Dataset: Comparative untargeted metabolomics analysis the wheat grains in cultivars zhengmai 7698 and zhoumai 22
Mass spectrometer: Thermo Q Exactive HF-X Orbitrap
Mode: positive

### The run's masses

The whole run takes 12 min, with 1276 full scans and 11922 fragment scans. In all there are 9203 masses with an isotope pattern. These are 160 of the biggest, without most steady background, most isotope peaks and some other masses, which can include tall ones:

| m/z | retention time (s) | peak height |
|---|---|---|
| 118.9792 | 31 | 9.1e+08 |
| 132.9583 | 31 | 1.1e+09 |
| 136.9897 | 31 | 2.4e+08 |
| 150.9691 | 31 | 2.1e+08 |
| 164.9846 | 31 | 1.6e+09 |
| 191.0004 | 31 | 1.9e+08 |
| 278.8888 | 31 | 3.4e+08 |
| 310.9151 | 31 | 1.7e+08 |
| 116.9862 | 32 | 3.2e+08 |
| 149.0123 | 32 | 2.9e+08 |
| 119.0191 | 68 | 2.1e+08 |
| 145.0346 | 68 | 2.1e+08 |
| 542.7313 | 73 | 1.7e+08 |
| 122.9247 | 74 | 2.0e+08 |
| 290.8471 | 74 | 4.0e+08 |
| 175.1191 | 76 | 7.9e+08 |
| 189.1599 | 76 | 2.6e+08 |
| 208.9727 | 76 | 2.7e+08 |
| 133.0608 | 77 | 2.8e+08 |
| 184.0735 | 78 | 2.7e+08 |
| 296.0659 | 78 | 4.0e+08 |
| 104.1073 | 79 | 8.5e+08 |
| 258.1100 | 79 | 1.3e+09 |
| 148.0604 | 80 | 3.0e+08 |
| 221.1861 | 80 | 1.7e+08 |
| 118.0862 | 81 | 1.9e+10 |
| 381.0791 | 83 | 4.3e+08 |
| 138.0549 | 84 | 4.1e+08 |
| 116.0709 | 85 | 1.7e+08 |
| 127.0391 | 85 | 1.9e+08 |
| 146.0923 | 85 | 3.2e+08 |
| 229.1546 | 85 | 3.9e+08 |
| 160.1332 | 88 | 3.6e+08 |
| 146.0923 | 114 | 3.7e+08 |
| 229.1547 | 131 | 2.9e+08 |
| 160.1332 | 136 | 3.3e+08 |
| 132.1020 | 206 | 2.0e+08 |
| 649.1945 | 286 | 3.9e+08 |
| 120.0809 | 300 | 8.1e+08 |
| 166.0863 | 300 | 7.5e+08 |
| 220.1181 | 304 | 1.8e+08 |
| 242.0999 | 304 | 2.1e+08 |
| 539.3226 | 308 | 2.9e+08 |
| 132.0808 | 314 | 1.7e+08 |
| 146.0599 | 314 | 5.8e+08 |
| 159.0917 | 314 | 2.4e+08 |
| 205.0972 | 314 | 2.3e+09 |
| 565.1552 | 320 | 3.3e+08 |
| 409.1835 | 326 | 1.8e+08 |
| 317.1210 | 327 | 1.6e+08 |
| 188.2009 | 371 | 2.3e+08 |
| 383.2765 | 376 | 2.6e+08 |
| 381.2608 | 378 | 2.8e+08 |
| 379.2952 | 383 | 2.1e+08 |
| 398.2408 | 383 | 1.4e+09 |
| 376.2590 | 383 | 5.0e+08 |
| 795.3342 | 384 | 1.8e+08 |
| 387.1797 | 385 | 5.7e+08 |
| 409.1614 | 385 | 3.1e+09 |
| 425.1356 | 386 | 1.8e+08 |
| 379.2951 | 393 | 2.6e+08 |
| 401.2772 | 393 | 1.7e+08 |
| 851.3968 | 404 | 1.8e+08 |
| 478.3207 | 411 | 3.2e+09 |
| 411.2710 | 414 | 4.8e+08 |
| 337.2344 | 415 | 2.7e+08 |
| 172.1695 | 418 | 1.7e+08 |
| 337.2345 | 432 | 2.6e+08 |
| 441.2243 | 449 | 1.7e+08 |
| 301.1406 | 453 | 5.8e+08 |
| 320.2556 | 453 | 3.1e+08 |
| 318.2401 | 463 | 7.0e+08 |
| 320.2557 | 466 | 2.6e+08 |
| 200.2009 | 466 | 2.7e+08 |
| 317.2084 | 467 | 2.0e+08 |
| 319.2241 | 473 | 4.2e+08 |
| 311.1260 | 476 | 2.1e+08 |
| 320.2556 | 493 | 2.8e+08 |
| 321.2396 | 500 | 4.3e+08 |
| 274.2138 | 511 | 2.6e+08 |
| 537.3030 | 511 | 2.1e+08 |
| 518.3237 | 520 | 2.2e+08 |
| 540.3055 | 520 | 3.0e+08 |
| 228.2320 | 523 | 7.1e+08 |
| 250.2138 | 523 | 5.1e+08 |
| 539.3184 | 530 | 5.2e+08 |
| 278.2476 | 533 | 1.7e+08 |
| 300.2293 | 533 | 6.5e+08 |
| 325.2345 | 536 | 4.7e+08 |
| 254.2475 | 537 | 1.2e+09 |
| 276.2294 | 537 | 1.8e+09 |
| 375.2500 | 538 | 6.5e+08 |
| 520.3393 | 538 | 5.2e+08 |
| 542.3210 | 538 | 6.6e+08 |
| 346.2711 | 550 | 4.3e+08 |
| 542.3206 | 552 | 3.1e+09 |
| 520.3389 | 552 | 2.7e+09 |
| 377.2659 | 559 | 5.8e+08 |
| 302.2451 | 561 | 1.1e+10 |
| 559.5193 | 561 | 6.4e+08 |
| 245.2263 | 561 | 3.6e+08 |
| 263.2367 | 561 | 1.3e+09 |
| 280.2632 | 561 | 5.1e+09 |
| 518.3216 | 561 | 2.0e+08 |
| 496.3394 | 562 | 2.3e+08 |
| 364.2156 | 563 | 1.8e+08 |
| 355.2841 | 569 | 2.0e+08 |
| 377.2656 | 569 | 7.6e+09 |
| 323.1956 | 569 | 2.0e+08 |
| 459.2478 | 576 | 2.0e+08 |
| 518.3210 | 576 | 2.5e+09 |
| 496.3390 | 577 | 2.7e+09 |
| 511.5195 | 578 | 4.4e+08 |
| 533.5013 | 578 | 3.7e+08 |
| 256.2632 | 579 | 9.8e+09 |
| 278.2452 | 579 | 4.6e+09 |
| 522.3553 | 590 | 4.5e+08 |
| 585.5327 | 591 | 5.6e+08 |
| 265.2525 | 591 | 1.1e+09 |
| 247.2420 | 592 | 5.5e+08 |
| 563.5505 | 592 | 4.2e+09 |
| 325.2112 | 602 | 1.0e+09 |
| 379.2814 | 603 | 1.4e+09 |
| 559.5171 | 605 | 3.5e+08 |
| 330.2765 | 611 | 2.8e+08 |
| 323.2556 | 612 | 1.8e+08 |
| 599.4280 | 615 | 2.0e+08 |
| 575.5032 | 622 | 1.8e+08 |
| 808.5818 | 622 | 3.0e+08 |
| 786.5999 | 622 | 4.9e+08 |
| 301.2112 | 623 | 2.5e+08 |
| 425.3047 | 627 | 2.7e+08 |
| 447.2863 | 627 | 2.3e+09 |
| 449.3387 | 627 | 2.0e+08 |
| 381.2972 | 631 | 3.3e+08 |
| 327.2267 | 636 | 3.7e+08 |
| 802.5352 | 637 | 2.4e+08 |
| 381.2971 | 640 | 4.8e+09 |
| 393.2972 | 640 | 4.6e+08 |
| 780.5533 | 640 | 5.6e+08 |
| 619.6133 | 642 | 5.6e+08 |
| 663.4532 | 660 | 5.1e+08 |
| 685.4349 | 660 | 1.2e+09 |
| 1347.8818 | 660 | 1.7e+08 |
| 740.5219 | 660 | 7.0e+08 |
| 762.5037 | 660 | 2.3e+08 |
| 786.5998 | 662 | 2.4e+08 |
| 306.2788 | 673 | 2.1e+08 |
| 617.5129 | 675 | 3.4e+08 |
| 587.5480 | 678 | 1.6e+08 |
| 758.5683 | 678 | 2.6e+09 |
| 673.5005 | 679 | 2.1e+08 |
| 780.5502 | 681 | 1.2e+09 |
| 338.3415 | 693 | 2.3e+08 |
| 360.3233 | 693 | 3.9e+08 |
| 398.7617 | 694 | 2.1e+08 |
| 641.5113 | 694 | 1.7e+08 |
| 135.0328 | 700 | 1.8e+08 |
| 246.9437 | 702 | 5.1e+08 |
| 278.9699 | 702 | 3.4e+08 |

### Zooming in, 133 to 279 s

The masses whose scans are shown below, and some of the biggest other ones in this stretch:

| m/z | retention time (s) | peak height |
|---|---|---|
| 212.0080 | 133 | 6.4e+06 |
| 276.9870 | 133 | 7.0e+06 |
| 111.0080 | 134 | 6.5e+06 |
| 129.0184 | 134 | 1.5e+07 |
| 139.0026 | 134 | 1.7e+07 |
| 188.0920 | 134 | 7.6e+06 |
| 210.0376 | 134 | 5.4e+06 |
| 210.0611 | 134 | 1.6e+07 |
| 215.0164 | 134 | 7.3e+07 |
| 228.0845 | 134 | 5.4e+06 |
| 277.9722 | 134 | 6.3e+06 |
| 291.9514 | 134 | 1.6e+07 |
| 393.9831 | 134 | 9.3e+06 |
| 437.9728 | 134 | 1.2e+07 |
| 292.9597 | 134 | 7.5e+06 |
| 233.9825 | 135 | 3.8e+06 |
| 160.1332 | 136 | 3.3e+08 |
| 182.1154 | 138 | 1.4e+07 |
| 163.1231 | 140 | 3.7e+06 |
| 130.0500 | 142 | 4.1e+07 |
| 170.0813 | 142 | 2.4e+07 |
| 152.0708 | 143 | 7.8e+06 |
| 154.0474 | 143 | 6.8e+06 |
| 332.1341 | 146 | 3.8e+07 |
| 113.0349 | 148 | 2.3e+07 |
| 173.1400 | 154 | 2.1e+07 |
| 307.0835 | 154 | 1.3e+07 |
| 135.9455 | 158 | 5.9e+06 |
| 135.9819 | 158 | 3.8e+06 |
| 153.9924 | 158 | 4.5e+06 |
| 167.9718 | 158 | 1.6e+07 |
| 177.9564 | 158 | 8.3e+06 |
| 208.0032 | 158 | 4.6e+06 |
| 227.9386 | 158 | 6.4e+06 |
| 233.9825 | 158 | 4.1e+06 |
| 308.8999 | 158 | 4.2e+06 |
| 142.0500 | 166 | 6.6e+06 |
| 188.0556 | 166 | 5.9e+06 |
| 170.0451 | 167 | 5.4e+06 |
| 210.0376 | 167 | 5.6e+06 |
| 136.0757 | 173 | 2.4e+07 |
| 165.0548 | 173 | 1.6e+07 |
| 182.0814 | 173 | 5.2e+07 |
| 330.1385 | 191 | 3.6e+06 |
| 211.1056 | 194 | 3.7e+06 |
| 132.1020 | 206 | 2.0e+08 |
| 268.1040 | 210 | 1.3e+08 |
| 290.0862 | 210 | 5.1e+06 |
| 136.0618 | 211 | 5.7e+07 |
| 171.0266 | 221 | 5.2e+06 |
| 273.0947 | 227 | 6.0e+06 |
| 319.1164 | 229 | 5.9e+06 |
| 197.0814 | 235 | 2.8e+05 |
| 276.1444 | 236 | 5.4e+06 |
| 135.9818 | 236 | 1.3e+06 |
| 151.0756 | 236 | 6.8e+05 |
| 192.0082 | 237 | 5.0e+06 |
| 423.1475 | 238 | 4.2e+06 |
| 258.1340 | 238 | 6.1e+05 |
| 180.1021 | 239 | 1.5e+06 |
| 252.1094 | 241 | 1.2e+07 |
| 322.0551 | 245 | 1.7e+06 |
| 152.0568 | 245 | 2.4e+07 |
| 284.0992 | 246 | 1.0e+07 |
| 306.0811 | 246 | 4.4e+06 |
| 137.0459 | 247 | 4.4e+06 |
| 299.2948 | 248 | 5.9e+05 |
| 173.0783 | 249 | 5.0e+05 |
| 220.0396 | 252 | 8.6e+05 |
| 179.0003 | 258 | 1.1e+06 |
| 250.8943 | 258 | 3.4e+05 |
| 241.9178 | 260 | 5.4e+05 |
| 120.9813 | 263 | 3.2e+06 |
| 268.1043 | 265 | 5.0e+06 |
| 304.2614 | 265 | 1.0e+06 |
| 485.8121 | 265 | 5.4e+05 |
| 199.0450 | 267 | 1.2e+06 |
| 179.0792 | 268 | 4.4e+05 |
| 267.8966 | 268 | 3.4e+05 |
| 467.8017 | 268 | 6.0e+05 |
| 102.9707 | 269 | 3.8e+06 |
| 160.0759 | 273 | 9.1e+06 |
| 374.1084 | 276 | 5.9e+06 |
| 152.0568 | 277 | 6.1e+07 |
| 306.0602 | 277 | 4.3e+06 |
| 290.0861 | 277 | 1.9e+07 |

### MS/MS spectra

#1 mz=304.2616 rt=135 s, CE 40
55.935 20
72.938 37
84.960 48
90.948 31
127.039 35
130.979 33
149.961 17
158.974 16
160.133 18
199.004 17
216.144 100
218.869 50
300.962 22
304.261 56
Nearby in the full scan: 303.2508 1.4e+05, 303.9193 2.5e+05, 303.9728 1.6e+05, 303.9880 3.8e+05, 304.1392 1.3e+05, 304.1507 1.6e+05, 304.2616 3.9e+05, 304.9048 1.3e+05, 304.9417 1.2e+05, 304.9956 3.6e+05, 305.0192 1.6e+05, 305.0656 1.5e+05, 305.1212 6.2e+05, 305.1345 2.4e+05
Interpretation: Best ion formula, uncertain: C18H35NNaO+. This ion alone may not settle the call. Much of the strong signal is not assigned to this ion. The spectrum may be mixed.

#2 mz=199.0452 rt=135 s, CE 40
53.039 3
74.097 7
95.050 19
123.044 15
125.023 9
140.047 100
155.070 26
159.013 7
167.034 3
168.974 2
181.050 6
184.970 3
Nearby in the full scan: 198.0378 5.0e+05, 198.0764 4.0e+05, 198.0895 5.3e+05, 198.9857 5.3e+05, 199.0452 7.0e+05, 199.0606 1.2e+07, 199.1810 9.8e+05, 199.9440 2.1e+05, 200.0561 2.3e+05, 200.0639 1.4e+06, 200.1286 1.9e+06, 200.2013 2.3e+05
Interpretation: No formula scored well. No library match. The spectrum may be mixed.

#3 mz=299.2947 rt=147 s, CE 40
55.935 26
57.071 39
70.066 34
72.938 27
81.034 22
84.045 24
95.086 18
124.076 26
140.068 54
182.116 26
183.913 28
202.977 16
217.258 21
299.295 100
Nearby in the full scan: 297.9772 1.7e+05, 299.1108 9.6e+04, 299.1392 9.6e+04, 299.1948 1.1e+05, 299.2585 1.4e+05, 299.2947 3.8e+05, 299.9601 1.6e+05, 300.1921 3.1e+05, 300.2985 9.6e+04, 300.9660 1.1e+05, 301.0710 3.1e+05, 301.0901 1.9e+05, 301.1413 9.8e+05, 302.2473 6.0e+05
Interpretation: By mass alone: 95.086 C7H11+, 84.045 C4H6NO+, 81.034 C5H5O+, 70.066 C4H8N+, 57.071 C4H9+. Often a marker: 84.045 (glutamate or glutamine fragment), 70.066 (proline immonium); isomers are possible. No formula scored well. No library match. The spectrum may be mixed.

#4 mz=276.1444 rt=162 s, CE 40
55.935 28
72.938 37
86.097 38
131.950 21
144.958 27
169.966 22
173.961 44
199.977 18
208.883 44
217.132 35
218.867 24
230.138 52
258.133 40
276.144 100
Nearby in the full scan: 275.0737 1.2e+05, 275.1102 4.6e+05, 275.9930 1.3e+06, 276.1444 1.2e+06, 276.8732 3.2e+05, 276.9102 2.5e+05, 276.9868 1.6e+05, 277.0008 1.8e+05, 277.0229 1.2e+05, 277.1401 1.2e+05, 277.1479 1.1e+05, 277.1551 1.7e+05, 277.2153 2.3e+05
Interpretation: Composition C12H22NO6+; not identified further. This scan alone may not settle the call. The spectrum may be mixed.

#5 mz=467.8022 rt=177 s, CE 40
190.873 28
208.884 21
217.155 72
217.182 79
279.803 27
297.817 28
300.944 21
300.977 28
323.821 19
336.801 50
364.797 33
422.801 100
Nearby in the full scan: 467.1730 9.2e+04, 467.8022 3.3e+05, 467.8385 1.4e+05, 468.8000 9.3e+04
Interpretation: Reads as inorganic or metal-containing ion. (p = 0.65)

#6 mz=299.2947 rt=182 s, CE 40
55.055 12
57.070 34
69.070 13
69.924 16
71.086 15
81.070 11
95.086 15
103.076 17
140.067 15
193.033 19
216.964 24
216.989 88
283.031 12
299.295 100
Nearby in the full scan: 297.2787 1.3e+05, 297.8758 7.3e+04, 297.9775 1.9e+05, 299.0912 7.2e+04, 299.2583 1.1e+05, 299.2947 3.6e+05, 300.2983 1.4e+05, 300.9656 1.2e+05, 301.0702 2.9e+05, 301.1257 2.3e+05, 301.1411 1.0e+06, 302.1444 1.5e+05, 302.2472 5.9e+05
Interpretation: Composition C19H39O2+; not identified further.

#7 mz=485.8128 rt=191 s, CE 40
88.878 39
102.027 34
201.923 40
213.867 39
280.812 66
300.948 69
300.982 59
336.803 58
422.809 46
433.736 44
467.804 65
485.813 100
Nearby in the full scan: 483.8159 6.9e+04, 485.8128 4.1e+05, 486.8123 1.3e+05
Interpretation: Reads as inorganic or metal-containing ion. (p = 0.65)

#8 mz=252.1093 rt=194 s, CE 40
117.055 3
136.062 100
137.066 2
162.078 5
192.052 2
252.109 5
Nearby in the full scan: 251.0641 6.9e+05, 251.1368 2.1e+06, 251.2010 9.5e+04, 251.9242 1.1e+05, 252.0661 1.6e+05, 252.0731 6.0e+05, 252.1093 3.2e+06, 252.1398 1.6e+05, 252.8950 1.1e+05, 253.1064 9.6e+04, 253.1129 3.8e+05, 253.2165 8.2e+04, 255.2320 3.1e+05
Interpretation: Tentatively Deoxyadenosine, Nc1ncnc2c1ncn2C1CC(O)C(CO)O1 (C10H13N5O3, [M+H]+). (p = 0.55).
Structure candidates for C10H13N5O3 [M+H]+, most likely first: Deoxyadenosine, Nc1ncnc2c1ncn2C1CC(O)C(CO)O1 (0.55) | 5'-deoxyadenosine, CC1OC(n2cnc3c(N)ncnc32)C(O)C1O (0.05) | other (0.40)
Annotated peaks: 136.062 = C5H6N5+ | 162.078 = C7H8N5+ | 252.109 = precursor

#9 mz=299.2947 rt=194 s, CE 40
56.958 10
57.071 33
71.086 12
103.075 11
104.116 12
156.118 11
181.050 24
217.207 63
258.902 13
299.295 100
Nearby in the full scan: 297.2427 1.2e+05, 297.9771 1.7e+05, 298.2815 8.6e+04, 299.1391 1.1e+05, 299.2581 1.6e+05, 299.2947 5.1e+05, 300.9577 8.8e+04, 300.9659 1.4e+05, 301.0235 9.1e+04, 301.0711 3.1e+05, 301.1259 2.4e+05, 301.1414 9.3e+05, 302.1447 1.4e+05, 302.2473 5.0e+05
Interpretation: Best ion formula, uncertain: C19H39O2+.

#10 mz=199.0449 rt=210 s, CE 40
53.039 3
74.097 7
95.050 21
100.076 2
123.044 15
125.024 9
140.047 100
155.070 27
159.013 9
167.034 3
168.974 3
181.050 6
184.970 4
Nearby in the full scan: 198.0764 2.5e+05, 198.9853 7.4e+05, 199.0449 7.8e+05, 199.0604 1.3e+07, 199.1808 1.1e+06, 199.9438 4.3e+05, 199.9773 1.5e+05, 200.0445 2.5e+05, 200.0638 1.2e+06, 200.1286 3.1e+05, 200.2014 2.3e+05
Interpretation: No formula scored well. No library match. The spectrum may be mixed.

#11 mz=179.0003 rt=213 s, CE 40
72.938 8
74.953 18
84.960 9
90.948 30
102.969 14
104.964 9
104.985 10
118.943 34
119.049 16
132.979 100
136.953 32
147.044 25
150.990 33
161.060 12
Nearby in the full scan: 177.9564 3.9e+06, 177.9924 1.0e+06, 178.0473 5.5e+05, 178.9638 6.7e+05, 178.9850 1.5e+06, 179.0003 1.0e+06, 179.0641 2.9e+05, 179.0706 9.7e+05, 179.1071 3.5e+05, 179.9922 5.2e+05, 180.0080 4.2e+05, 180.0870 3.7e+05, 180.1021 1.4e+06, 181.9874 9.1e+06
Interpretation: Reads as inorganic or metal-containing ion. (p = 0.80) The spectrum may be mixed.

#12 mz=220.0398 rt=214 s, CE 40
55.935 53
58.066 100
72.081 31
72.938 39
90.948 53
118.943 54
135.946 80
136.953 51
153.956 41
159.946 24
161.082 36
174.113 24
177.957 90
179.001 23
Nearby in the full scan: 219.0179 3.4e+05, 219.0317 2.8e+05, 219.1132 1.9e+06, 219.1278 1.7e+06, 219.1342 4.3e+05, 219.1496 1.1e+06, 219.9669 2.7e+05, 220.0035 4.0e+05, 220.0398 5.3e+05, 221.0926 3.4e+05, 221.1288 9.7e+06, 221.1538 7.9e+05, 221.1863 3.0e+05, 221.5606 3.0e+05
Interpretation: Reads as inorganic or metal-containing ion. (p = 0.80) The spectrum may be mixed.

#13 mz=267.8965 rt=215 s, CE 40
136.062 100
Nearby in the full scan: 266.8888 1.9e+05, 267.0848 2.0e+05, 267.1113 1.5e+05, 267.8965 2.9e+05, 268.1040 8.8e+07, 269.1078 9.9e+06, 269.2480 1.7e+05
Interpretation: Reads as inorganic or metal-containing ion. This scan alone may not settle the call. (p = 0.78) The spectrum may be mixed.

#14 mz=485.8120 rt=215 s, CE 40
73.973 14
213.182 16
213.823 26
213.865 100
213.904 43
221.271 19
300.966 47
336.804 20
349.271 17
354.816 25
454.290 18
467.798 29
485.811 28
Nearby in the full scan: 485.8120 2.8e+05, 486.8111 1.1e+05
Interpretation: Reads as inorganic or metal-containing ion. (p = 0.80)

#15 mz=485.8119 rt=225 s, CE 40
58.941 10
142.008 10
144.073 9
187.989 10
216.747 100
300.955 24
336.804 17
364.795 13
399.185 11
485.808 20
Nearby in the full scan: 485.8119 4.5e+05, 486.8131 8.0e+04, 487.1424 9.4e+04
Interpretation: Reads as inorganic or metal-containing ion. (p = 0.65)

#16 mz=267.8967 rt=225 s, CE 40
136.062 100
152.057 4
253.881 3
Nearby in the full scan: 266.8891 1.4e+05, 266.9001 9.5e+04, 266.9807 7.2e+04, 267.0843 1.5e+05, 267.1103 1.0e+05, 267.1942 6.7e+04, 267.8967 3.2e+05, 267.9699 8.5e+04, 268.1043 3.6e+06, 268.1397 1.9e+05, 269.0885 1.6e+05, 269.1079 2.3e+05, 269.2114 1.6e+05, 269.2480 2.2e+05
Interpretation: Reads as inorganic or metal-containing ion. (p = 0.80) The spectrum may be mixed.

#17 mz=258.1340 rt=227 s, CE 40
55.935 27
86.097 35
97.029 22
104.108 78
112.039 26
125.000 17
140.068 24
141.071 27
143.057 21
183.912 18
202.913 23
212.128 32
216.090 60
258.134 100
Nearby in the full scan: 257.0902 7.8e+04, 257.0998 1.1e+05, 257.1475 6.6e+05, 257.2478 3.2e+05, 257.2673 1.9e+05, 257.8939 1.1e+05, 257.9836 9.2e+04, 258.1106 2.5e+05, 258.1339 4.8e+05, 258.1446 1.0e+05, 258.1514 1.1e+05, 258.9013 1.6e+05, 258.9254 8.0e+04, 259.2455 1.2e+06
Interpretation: Best ion formula, uncertain: C12H20NO5+. This ion alone may not settle the call. The spectrum may be mixed.

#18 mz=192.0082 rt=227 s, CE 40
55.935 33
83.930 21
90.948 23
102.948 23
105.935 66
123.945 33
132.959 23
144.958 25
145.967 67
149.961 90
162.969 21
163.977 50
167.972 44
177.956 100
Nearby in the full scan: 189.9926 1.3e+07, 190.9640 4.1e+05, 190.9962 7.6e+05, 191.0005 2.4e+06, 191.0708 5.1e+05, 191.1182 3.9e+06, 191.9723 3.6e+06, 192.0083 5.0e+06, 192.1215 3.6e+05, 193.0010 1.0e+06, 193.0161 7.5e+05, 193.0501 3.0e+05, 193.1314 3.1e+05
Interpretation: Reads as inorganic or metal-containing ion. (p = 0.80)

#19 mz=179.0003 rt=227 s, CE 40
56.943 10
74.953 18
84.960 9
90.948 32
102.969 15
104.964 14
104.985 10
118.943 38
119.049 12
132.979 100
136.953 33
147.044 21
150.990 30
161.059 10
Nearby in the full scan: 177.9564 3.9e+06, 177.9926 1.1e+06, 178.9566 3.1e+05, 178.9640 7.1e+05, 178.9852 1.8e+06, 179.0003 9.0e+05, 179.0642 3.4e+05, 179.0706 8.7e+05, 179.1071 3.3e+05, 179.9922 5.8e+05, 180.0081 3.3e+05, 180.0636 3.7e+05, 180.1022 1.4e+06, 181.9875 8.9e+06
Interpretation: Reads as inorganic or metal-containing ion. (p = 0.80) The spectrum may be mixed.

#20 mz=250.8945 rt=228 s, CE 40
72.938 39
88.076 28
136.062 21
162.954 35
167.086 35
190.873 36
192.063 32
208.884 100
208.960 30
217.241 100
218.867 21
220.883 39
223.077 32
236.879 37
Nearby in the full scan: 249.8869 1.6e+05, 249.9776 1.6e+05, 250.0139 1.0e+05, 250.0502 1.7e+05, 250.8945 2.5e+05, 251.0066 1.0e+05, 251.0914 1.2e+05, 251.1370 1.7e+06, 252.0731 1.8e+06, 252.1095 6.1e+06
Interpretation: Reads as inorganic or metal-containing ion. (p = 0.80) The spectrum may be mixed.

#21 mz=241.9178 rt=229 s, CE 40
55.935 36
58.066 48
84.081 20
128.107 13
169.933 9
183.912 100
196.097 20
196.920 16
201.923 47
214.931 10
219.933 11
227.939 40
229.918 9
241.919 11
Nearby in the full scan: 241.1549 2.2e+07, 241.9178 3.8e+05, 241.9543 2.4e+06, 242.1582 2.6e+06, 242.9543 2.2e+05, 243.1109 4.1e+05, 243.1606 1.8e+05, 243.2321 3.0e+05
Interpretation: Reads as iron adduct ion (FeC3H6O7S+). (p = 0.87) The spectrum may be mixed.

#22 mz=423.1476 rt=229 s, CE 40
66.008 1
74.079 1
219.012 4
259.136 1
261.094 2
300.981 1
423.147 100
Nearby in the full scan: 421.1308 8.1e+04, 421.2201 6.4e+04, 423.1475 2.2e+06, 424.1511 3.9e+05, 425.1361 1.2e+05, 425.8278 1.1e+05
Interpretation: Best ion formula, uncertain: C15H28NaO12+. This scan alone may not settle the call. (p = 0.77).
Structure candidates for C15H28O12 [M+Na]+, most likely first: CC(O)COC1OC(CO)C(OC2OC(CO)C(O)C(O)C2O)C(O)C1O (0.18) | COCC(O)C1OC(CO)C(OC2OC(CO)C(O)C(O)C2O)C(O)C1O (0.03) | other (0.79)
Annotated peaks: 219.012 = C5H8NaO8+ | 261.094 = C9H18NaO7+ | 423.147 = precursor

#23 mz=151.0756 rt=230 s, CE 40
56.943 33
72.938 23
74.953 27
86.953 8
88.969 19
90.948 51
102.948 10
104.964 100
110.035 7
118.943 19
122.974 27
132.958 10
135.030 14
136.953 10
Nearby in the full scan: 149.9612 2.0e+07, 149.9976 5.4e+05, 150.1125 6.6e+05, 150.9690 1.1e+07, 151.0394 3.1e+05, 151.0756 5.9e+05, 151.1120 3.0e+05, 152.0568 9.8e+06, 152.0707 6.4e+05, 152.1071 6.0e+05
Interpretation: Reads as inorganic or metal-containing ion. (p = 0.80) The spectrum may be mixed.

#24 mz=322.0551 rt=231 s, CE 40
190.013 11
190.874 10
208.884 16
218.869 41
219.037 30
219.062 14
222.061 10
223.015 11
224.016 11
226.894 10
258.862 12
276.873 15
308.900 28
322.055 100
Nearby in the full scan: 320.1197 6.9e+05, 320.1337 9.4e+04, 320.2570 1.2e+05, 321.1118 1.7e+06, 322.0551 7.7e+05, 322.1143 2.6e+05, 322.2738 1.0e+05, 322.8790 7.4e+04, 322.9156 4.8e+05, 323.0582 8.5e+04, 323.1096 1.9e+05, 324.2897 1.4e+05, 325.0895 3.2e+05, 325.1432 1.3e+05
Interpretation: Composition C10H13KN5O5+; not identified further. This ion alone may not settle the call.

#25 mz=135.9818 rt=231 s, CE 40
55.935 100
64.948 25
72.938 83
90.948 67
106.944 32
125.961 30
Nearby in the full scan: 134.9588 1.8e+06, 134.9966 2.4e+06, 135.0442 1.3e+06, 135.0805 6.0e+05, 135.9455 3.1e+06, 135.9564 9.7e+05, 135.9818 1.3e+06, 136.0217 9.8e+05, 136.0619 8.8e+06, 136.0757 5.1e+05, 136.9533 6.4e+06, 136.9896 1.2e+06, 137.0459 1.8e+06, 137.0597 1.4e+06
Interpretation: Reads as inorganic or metal-containing ion. (p = 0.80) The spectrum may be mixed.

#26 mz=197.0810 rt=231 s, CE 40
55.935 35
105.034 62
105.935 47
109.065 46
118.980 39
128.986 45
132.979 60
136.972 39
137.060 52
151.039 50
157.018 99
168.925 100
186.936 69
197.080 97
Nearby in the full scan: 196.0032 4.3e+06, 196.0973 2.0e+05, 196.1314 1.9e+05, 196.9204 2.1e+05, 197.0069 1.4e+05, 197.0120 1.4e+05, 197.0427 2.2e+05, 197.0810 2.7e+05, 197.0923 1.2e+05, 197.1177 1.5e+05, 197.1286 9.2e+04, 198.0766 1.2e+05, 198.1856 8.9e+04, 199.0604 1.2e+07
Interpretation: Precursor loses C2H6O to 151.039, C2H4O2 to 137.060. By mass alone: 109.065 C7H9O+. No formula scored well. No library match. The spectrum may be mixed.

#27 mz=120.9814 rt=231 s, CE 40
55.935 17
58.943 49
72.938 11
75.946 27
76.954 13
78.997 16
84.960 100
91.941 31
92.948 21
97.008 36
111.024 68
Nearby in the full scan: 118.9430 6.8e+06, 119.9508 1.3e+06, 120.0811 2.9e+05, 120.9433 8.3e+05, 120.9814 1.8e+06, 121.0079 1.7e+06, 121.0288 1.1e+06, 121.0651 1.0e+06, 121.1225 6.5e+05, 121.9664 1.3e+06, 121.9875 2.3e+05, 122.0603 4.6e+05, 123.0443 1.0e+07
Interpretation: Reads as inorganic or metal-containing ion. (p = 0.80) The spectrum may be mixed.

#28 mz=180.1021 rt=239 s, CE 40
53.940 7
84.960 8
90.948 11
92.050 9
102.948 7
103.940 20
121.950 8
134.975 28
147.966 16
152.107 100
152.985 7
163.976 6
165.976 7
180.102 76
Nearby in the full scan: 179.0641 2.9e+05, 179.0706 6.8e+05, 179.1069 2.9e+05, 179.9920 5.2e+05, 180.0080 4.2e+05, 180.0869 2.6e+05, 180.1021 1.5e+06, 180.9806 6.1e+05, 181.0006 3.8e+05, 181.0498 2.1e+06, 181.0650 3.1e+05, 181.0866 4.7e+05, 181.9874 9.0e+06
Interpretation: Tentatively fusaric acid, CCCCc1ccc(C(=O)O)nc1 (C10H13NO2, [M+H]+). (p = 0.52) The spectrum may be mixed.
Structure candidates for C10H13NO2 [M+H]+, most likely first: fusaric acid, CCCCc1ccc(C(=O)O)nc1 (0.52) | other (0.48)
Annotated peaks: 92.050 = C6H6N+ | 152.107 = C9H14NO+ | 180.102 = precursor

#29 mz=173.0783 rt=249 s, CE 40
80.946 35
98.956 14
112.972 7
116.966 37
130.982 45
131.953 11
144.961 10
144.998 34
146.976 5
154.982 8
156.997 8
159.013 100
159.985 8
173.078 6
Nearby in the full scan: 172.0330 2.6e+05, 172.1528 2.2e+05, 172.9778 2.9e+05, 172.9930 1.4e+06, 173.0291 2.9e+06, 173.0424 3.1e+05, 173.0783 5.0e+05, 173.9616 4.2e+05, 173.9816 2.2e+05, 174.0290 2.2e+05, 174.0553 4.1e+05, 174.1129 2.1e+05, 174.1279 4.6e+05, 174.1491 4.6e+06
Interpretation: Best ion formula, uncertain: C6H14NaO4+. Much of the strong signal is not assigned to this ion. The spectrum may be mixed.

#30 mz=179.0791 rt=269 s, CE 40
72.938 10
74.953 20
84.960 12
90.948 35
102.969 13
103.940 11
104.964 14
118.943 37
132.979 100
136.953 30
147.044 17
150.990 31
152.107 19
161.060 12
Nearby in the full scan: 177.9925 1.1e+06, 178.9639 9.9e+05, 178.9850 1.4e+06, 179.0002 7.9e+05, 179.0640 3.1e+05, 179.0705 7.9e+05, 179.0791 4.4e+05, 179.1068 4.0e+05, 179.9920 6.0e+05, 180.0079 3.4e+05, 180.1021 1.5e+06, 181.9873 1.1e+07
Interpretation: No formula scored well. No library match. The spectrum may be mixed.

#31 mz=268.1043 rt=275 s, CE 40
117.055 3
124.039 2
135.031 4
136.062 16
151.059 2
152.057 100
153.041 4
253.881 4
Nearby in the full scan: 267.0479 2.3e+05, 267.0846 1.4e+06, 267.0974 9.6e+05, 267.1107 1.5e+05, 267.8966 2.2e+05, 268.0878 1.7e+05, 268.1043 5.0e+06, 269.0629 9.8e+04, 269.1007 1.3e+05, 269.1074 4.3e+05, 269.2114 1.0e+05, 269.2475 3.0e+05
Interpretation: 2'-Deoxyguanosine, C10H13N5O4, [M+H]+, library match (level 2). SMILES N=c1nc(O)c2ncn(C3CC(O)C(CO)O3)c2[nH]1. Belongs to Nucleosides, nucleotides, and analogues / Purine nucleosides.
Annotated peaks: 117.055 = C5H9O3+ from *C1CC(O)C(CO)O1 | 135.031 = C5H3N4O+ | 152.057 = C5H6N5O+ from *n1cnc2c(O)nc(=N)[nH]c21 | 153.041 = C5H5N4O2+

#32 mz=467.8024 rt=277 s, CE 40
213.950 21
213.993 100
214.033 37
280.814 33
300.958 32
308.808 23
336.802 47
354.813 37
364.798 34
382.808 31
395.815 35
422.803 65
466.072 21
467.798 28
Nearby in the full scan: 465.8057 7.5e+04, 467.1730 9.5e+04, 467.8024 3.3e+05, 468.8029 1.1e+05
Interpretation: Reads as inorganic or metal-containing ion. (p = 0.80)

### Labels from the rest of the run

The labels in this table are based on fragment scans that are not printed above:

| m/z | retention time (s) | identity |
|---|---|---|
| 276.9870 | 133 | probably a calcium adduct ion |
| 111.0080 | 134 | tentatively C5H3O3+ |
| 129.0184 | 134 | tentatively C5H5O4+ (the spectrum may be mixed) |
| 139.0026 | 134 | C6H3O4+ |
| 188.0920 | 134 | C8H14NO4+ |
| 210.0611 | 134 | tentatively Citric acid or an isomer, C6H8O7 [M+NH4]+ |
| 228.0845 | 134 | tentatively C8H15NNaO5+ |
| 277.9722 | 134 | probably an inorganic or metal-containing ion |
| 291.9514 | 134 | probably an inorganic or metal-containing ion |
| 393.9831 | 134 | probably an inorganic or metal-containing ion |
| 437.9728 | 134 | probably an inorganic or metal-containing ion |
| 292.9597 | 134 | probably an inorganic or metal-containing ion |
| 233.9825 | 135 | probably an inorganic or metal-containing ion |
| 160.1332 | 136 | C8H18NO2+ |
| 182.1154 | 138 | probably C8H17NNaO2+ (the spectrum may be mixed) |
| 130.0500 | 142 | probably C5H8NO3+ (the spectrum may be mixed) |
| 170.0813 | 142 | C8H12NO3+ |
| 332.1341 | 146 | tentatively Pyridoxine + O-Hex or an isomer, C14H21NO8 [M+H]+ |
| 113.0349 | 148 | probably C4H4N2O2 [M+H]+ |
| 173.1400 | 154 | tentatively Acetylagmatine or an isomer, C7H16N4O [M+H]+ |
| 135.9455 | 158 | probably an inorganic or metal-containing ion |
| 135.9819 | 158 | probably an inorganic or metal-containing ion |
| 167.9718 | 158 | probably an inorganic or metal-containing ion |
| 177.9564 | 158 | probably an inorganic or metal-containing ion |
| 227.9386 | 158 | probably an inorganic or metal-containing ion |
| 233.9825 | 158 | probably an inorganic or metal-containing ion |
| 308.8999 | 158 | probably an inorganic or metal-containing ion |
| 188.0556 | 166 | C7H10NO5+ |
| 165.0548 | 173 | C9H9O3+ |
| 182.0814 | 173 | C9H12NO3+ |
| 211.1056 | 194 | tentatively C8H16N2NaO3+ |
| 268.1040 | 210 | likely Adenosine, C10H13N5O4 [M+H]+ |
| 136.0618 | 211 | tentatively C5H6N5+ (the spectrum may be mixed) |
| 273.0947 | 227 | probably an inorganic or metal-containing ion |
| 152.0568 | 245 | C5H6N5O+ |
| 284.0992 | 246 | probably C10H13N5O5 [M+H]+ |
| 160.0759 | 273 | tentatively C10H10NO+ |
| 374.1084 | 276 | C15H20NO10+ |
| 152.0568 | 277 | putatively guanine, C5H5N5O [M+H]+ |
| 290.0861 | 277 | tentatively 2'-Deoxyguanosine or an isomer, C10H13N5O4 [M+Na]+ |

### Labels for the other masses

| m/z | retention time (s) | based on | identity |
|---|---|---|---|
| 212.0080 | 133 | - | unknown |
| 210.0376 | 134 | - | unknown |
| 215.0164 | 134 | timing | probably [M+Na]+ of the molecule that gives 210.0611 (tentatively Citric acid or an isomer) |
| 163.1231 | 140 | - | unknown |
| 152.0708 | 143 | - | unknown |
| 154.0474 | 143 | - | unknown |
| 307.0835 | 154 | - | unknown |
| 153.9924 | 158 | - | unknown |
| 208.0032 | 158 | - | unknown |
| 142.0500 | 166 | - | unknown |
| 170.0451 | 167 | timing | probably [M+H-H2O]+ of the molecule that gives 188.0556 (C7H9NO5) |
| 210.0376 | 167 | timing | probably [M+Na]+ of the molecule that gives 188.0556 (C7H9NO5) |
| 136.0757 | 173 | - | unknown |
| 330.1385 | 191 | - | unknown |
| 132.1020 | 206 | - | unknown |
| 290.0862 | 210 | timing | probably [M+Na]+ of the molecule that gives 268.1040 (likely Adenosine) |
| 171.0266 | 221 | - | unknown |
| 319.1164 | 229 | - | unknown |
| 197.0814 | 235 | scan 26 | unknown |
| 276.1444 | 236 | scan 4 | probably C12H22NO6+ (the spectrum may be mixed) |
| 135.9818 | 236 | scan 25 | probably an inorganic or metal-containing ion |
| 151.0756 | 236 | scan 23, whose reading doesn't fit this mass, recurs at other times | unknown (perhaps background, or a peak's tail) |
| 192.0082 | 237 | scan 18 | probably an inorganic or metal-containing ion |
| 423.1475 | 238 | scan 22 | tentatively C15H28NaO12+ |
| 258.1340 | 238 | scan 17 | tentatively C12H20NO5+ (the spectrum may be mixed) |
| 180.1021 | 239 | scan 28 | tentatively fusaric acid, C10H13NO2 [M+H]+ (the spectrum may be mixed) |
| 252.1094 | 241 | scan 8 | tentatively Deoxyadenosine, C10H13N5O3 [M+H]+ |
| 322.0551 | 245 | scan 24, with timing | probably [M+K]+ of the molecule that gives 284.0992 (C10H13N5O5) |
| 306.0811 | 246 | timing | probably [M+Na]+ of the molecule that gives 284.0992 (C10H13N5O5) |
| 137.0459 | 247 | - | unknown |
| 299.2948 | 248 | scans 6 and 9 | probably C19H39O2+ |
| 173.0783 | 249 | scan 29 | tentatively C6H14NaO4+ (the spectrum may be mixed) |
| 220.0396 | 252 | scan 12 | probably an inorganic or metal-containing ion |
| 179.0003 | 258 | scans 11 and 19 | probably an inorganic or metal-containing ion |
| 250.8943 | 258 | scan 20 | probably an inorganic or metal-containing ion |
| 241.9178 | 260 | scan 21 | probably an iron adduct ion |
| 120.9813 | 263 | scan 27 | probably an inorganic or metal-containing ion |
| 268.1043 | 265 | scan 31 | putatively 2'-Deoxyguanosine, C10H13N5O4 [M+H]+ |
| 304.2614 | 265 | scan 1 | tentatively C18H35NNaO+ (the spectrum may be mixed) |
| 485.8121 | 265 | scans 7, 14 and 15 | probably an inorganic or metal-containing ion |
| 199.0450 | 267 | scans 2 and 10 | unknown |
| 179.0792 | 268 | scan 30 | unknown |
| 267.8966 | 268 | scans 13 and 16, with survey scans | probably an isotope peak of 265.9033 |
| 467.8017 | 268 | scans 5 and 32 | probably an inorganic or metal-containing ion |
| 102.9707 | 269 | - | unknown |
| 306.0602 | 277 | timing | probably [M+K]+ of the molecule that gives 290.0861 (tentatively 2'-Deoxyguanosine or an isomer) |

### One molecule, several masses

- At 134 s, 2 masses probably come from one molecule, tentatively Citric acid or an isomer (C6H8O7): 210.0611 [M+NH4]+ and 215.0164 [M+Na]+.
- At 166 s, 3 masses probably come from one molecule, C7H9NO5: 188.0556 [M+H]+, 210.0376 [M+Na]+ and 170.0451 [M+H-H2O]+.
- At 210 s, 2 masses probably come from one molecule, likely Adenosine (C10H13N5O4): 268.1040 [M+H]+ and 290.0862 [M+Na]+.
- At 246 s, 3 masses probably come from one molecule, C10H13N5O5: 284.0992 [M+H]+, 306.0811 [M+Na]+ and 322.0551 [M+K]+.
- At 277 s, 2 masses probably come from one molecule, tentatively 2'-Deoxyguanosine or an isomer (C10H13N5O4): 290.0861 [M+Na]+ and 306.0602 [M+K]+.